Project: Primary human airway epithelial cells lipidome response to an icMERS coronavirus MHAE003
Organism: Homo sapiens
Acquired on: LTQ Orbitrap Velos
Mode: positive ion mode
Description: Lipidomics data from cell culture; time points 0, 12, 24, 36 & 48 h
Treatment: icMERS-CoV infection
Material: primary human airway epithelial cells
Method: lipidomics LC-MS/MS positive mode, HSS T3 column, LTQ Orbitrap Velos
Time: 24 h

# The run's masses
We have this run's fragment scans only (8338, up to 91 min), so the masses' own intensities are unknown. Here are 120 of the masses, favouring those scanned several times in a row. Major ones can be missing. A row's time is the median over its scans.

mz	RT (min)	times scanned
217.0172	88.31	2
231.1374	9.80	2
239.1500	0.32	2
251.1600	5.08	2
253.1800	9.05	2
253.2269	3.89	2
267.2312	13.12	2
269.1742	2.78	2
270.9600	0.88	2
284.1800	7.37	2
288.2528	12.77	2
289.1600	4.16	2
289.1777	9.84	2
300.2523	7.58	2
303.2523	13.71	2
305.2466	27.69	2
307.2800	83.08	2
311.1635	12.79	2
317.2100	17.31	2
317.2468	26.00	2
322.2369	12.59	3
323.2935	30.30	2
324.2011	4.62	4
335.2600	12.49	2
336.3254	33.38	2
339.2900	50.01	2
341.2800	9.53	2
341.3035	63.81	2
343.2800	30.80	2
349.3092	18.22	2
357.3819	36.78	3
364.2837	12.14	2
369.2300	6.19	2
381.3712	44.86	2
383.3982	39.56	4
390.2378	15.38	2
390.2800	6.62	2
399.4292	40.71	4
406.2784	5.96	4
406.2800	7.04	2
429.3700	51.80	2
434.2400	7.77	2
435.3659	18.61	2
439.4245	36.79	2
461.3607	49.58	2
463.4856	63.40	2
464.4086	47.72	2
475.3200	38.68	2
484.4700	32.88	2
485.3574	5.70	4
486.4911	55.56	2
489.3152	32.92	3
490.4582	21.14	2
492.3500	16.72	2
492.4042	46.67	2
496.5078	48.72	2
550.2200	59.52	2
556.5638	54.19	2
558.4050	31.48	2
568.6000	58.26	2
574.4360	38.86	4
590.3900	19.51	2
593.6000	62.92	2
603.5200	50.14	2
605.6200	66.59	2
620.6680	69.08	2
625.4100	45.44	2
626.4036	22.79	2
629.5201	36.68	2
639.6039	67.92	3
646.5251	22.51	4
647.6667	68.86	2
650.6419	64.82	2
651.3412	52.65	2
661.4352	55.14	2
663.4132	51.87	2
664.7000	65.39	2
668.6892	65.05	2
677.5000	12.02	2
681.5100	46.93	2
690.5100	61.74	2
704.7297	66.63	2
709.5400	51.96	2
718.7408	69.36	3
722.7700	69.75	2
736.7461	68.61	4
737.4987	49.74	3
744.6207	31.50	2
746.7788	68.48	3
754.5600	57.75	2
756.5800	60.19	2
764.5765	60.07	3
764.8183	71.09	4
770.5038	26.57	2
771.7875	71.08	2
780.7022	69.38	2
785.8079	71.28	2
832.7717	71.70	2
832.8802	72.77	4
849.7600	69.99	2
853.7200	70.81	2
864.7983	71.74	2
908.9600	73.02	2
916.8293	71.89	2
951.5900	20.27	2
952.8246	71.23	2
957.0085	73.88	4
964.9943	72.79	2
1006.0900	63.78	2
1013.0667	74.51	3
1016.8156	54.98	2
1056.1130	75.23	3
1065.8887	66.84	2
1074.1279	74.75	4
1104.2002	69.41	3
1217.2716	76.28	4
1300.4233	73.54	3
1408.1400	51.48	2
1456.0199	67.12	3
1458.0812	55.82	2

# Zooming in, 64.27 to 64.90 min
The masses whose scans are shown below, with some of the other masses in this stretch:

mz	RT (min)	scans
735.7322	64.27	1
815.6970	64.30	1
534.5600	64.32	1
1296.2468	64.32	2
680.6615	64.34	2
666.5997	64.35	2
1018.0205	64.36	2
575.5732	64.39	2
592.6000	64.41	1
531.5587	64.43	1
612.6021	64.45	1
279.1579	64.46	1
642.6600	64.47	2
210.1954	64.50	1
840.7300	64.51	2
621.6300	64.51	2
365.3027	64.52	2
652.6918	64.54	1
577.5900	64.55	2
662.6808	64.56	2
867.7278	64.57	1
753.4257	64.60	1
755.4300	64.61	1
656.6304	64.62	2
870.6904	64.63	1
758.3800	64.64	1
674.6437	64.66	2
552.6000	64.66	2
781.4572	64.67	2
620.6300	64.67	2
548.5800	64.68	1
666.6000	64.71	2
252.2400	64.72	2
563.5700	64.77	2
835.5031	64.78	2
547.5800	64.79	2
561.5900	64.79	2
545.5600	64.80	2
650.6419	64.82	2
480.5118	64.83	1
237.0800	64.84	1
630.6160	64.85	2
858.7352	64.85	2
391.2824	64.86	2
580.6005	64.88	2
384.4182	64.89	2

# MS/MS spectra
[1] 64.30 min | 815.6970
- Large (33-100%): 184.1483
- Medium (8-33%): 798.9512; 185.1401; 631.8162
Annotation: Ion formula probably C47H96N2O6P+. Some main peaks are unassigned, so the spectrum may be mixed.

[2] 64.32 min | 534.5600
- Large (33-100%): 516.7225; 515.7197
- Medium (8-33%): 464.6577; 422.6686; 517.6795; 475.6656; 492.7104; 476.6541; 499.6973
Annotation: The ion is C36H72NO+. This scan alone may not settle the call.

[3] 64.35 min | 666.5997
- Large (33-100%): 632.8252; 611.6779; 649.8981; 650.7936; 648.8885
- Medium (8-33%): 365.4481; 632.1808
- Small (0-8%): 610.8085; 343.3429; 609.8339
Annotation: The ion is C41H80NO5+. This scan alone may not settle the call. Some main peaks are unassigned, so the spectrum may be mixed.

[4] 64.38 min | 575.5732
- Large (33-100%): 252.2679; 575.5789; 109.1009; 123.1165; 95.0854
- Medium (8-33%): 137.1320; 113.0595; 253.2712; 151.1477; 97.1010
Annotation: Ion formula probably C39H75O2+.
Annotated peaks: 575.5789 C39H75O2+ precursor | 151.1477 C11H19+ | 137.1320 C10H17+ | 123.1165 C9H15+ | 113.0595 C6H9O2+ | 109.1009 C8H13+ | 97.1010 C7H13+ | 95.0854 C7H11+

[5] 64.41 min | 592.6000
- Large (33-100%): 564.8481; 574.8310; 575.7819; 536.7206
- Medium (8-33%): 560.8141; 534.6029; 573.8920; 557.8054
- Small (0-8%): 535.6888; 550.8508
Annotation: The ion is C39H78NO2+. This scan alone may not settle the call.

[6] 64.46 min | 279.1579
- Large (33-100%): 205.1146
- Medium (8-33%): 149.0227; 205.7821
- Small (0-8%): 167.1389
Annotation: Ion formula probably C16H23O4+. Some main peaks are unassigned, so the spectrum may be mixed.

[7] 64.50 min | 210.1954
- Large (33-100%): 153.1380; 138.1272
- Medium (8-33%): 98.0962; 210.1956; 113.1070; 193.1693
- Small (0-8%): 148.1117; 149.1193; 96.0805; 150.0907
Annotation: Likely formula C12H23N3 ([M+H]+, ion C12H24N3+).
Annotated peaks: 210.1956 C12H24N3+ precursor | 193.1693 C12H21N2+ | 153.1380 C9H17N2+ | 138.1272 C9H16N+ | 113.1070 C6H13N2+ | 98.0962 C6H12N+ | 96.0805 C6H10N+

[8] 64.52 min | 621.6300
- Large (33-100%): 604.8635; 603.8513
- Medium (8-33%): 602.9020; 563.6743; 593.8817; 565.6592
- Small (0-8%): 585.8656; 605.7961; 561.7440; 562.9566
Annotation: Likely inorganic or metal-containing ion.

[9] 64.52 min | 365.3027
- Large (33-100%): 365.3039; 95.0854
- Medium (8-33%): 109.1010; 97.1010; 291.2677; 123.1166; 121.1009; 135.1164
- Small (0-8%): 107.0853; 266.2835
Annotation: Tentatively the lipid MG 20:2 (C23H42O4, [M+H-H2O]+).
Annotated peaks: 365.3039 C23H41O3+ precursor | 291.2677 C20H35O+ | 135.1164 C10H15+ | 123.1166 C9H15+ | 121.1009 C9H13+ | 109.1010 C8H13+ | 107.0853 C8H11+ | 97.1010 C7H13+ | 95.0854 C7H11+

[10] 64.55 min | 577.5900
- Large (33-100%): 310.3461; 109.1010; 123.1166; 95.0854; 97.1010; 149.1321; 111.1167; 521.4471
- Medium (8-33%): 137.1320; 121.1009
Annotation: Likely formula C39H76O2 ([M+H]+, ion C39H77O2+).
Annotated peaks: 149.1321 C11H17+ | 137.1320 C10H17+ | 123.1166 C9H15+ | 121.1009 C9H13+ | 111.1167 C8H15+ | 109.1010 C8H13+ | 97.1010 C7H13+ | 95.0854 C7H11+

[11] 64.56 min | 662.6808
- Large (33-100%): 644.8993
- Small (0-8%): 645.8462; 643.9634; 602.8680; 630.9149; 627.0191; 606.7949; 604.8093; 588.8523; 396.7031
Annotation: Likely inorganic or metal-containing ion. This scan alone may not settle the call.

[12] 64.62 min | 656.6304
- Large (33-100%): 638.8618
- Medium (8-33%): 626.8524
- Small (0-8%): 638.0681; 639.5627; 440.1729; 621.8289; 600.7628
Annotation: Likely inorganic or metal-containing ion.

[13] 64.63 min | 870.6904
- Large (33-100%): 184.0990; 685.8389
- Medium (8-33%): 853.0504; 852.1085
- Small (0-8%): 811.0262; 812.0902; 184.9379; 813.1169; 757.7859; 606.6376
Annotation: Ion formula probably C50H97NO8P+. This scan alone may not settle the call. Some main peaks are unassigned, so the spectrum may be mixed.

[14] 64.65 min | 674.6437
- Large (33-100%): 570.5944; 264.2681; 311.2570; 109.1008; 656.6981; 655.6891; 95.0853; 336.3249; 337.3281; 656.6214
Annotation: Lipid: Cer 44:3;O2 (C44H83NO3, [M+H]+).
Annotated peaks: 570.5944 C40H76N+ | 336.3249 C22H42NO+ | 311.2570 C19H35O3+ | 264.2681 C18H34N+ | 109.1008 C8H13+ | 95.0853 C7H11+

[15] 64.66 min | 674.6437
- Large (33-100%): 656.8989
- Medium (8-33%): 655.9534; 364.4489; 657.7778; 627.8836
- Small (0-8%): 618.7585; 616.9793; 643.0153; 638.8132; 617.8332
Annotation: Ion formula probably C44H84NO3+. This scan alone may not settle the call.

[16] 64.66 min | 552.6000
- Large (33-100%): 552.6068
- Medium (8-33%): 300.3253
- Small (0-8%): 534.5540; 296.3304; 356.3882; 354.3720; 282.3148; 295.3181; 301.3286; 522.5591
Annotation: Likely inorganic or metal-containing ion. This scan alone may not settle the call.

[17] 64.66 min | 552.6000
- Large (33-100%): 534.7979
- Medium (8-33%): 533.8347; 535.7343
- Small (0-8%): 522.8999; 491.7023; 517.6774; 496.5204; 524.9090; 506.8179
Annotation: Likely inorganic or metal-containing ion. This scan alone may not settle the call.

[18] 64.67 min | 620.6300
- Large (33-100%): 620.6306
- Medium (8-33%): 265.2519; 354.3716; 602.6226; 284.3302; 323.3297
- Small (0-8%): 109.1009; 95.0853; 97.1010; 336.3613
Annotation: Formula only (level 4): ion C41H82NO2+; adduct uncertain.
Annotated peaks: 620.6306 C41H82NO2+ precursor | 602.6226 C41H80NO+ | 354.3716 C23H48NO+ | 336.3613 C23H46N+ | 323.3297 C22H43O+ | 284.3302 C19H42N+ | 265.2519 C18H33O+ | 109.1009 C8H13+ | 97.1010 C7H13+ | 95.0853 C7H11+

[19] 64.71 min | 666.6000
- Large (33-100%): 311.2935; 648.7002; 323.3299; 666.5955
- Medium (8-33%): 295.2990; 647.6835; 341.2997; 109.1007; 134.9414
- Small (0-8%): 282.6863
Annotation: Likely formula C41H76O5 ([M+NH4]+, ion C41H80NO5+). Class: Glycerolipids. This scan alone may not settle the call.
Annotated peaks: 666.5955 C41H80NO5+ precursor | 323.3299 C22H43O+ | 311.2935 C20H39O2+ | 295.2990 C20H39O+ | 109.1007 C8H13+

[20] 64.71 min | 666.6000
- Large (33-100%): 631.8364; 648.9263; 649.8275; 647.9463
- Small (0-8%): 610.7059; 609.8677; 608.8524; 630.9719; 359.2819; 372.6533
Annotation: The ion is C41H80NO5+. This scan alone may not settle the call.

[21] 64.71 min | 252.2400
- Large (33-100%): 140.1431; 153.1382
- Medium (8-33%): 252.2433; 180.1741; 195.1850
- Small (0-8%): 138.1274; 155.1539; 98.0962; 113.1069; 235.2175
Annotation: Likely formula C15H29N3 ([M+H]+, ion C15H30N3+).
Annotated peaks: 252.2433 C15H30N3+ precursor | 195.1850 C12H23N2+ | 180.1741 C12H22N+ | 155.1539 C9H19N2+ | 153.1382 C9H17N2+ | 140.1431 C9H18N+ | 138.1274 C9H16N+

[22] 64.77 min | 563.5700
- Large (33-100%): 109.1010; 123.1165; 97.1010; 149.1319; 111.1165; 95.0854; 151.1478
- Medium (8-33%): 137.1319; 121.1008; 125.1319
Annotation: Likely formula C38H74O2 ([M+H]+, ion C38H75O2+).
Annotated peaks: 151.1478 C11H19+ | 149.1319 C11H17+ | 137.1319 C10H17+ | 125.1319 C9H17+ | 123.1165 C9H15+ | 121.1008 C9H13+ | 111.1165 C8H15+ | 109.1010 C8H13+ | 97.1010 C7H13+ | 95.0854 C7H11+

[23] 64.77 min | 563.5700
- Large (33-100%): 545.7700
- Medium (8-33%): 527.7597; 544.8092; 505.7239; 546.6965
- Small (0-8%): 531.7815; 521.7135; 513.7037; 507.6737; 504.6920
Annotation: The ion is C38H75O2+. This scan alone may not settle the call.

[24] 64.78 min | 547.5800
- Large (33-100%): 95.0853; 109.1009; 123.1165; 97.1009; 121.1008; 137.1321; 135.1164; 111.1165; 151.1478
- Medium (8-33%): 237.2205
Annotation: Candidate ion formulas, none certain: C38H75O+, score 0.75. Top candidate: [M+H]+ of C38H74O. Assuming C38H75O+: fragments: 237.2205 C16H29O+, 151.1478 C11H19+, 137.1321 C10H17+, 135.1164 C10H15+, 123.1165 C9H15+, 121.1008 C9H13+, 111.1165 C8H15+, 109.1009 C8H13+, 97.1009 C7H13+, 95.0853 C7H11+.

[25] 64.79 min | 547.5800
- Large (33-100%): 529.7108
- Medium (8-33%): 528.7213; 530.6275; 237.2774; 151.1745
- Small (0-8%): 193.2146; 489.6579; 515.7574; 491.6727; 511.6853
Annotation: Ion formula probably C38H75O+. This scan alone may not settle the call.

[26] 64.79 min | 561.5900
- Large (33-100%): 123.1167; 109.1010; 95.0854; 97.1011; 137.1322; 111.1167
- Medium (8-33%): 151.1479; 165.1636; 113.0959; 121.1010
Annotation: Low-mass fragments fit 165.1636 C12H21+, 151.1479 C11H19+, 137.1322 C10H17+, 123.1167 C9H15+, 121.1010 C9H13+, 111.1167 C8H15+, 109.1010 C8H13+, 97.1011 C7H13+, 95.0854 C7H11+.

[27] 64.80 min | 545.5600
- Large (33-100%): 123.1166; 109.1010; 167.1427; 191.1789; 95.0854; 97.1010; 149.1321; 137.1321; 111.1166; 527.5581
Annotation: Comes out with scan 22, and together they fit one molecule, C38H74O2, as [M+H]+ there and [M+H-H2O]+ here. So this ion is probably C38H73O+.
Annotated peaks: 191.1789 C14H23+ | 167.1427 C11H19O+ | 149.1321 C11H17+ | 137.1321 C10H17+ | 123.1166 C9H15+ | 111.1166 C8H15+ | 109.1010 C8H13+ | 97.1010 C7H13+ | 95.0854 C7H11+

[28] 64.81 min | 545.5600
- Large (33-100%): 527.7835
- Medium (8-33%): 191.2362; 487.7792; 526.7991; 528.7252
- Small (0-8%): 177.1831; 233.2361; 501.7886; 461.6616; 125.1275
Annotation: Comes out with scan 22, and the two masses fit one molecule, C38H74O2, as [M+H]+ there and [M+H-H2O]+ here. The ion is then C38H73O+.

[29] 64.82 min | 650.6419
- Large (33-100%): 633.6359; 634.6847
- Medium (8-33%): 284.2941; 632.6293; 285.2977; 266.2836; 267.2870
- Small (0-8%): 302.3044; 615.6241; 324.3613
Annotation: Tentatively the lipid Cer 42:1;O2 (C42H83NO3, [M+H]+).
Annotated peaks: 632.6293 C42H82NO2+ | 324.3613 C22H46N+ | 302.3044 C18H40NO2+ | 284.2941 C18H38NO+ | 266.2836 C18H36N+

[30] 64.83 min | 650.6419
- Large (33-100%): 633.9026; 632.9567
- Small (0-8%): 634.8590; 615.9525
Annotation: Ion formula probably C42H84NO3+. Some main peaks are unassigned, so the spectrum may be mixed.

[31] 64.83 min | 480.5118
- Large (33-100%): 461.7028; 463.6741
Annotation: Ion formula probably C32H66NO+. This scan alone may not settle the call.

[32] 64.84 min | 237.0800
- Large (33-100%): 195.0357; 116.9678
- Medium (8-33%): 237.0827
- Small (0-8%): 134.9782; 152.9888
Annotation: Likely inorganic or metal-containing ion.

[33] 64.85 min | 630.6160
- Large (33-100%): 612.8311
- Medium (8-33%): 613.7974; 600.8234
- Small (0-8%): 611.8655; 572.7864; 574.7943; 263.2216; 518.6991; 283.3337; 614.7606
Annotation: The ion is C42H80NO2+. This scan alone may not settle the call. Some main peaks are unassigned, so the spectrum may be mixed.

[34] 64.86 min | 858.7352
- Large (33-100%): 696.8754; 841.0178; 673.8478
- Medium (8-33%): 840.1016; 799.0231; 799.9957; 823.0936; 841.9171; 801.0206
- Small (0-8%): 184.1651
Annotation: Ion formula probably C50H100NO9+. Some main peaks are unassigned, so the spectrum may be mixed.

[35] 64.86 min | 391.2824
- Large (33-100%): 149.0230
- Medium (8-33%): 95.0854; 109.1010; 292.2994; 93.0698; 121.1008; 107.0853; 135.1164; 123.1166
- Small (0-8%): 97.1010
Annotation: Ion formula probably C24H39O4+.
Annotated peaks: 149.0230 C8H5O3+ | 135.1164 C10H15+ | 123.1166 C9H15+ | 121.1008 C9H13+ | 109.1010 C8H13+ | 107.0853 C8H11+ | 97.1010 C7H13+ | 95.0854 C7H11+ | 93.0698 C7H9+

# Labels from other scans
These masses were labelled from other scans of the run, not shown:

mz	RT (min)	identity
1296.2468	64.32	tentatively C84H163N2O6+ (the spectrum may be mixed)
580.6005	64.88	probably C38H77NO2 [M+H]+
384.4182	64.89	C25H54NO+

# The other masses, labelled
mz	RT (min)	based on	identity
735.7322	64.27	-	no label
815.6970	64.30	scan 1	tentatively C47H96N2O6P+ (the spectrum may be mixed)
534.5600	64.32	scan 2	probably C36H72NO+
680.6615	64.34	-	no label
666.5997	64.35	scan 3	probably C41H80NO5+ (the spectrum may be mixed)
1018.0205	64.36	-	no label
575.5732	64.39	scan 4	tentatively C39H75O2+
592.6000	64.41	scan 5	probably C39H78NO2+
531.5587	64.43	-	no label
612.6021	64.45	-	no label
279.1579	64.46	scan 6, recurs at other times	tentatively C16H23O4+ (the spectrum may be mixed) (perhaps background, or a peak's tail)
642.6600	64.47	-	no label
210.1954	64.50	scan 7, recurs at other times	probably C12H23N3 [M+H]+ (perhaps background, or a peak's tail)
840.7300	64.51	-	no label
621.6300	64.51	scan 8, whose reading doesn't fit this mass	no label
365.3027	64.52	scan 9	tentatively MG 20:2, C23H42O4 [M+H-H2O]+
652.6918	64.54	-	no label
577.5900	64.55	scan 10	probably C39H76O2 [M+H]+
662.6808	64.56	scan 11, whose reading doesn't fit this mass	no label
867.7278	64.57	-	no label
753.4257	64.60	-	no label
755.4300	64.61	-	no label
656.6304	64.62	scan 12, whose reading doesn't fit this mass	no label
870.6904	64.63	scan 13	tentatively C50H97NO8P+ (the spectrum may be mixed)
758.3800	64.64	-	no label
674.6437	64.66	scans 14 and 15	Cer 44:3;O2, C44H83NO3 [M+H]+
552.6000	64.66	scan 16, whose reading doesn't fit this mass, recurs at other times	no label (perhaps background, or a peak's tail)
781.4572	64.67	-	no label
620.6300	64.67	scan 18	C41H82NO2+
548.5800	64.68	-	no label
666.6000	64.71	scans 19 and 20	probably C41H76O5 [M+NH4]+
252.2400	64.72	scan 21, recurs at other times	probably C15H29N3 [M+H]+ (perhaps background, or a peak's tail)
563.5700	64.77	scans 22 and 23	probably C38H74O2 [M+H]+
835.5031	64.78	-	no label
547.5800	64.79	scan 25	tentatively C38H75O+
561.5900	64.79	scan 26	no label
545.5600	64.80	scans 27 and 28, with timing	probably [M+H-H2O]+ of the molecule that gives 563.5700 (C38H74O2)
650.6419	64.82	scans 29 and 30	tentatively Cer 42:1;O2, C42H83NO3 [M+H]+
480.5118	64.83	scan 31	tentatively C32H66NO+
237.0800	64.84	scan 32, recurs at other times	probably an inorganic or metal-containing ion (perhaps background, or a peak's tail)
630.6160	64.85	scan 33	probably C42H80NO2+ (the spectrum may be mixed)
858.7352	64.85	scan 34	tentatively C50H100NO9+ (the spectrum may be mixed)
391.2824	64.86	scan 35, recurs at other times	tentatively C24H39O4+ (perhaps background, or a peak's tail)

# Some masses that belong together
- At 64.77 min, 2 masses probably come from one molecule, C38H74O2: 563.5700 [M+H]+ and 545.5600 [M+H-H2O]+.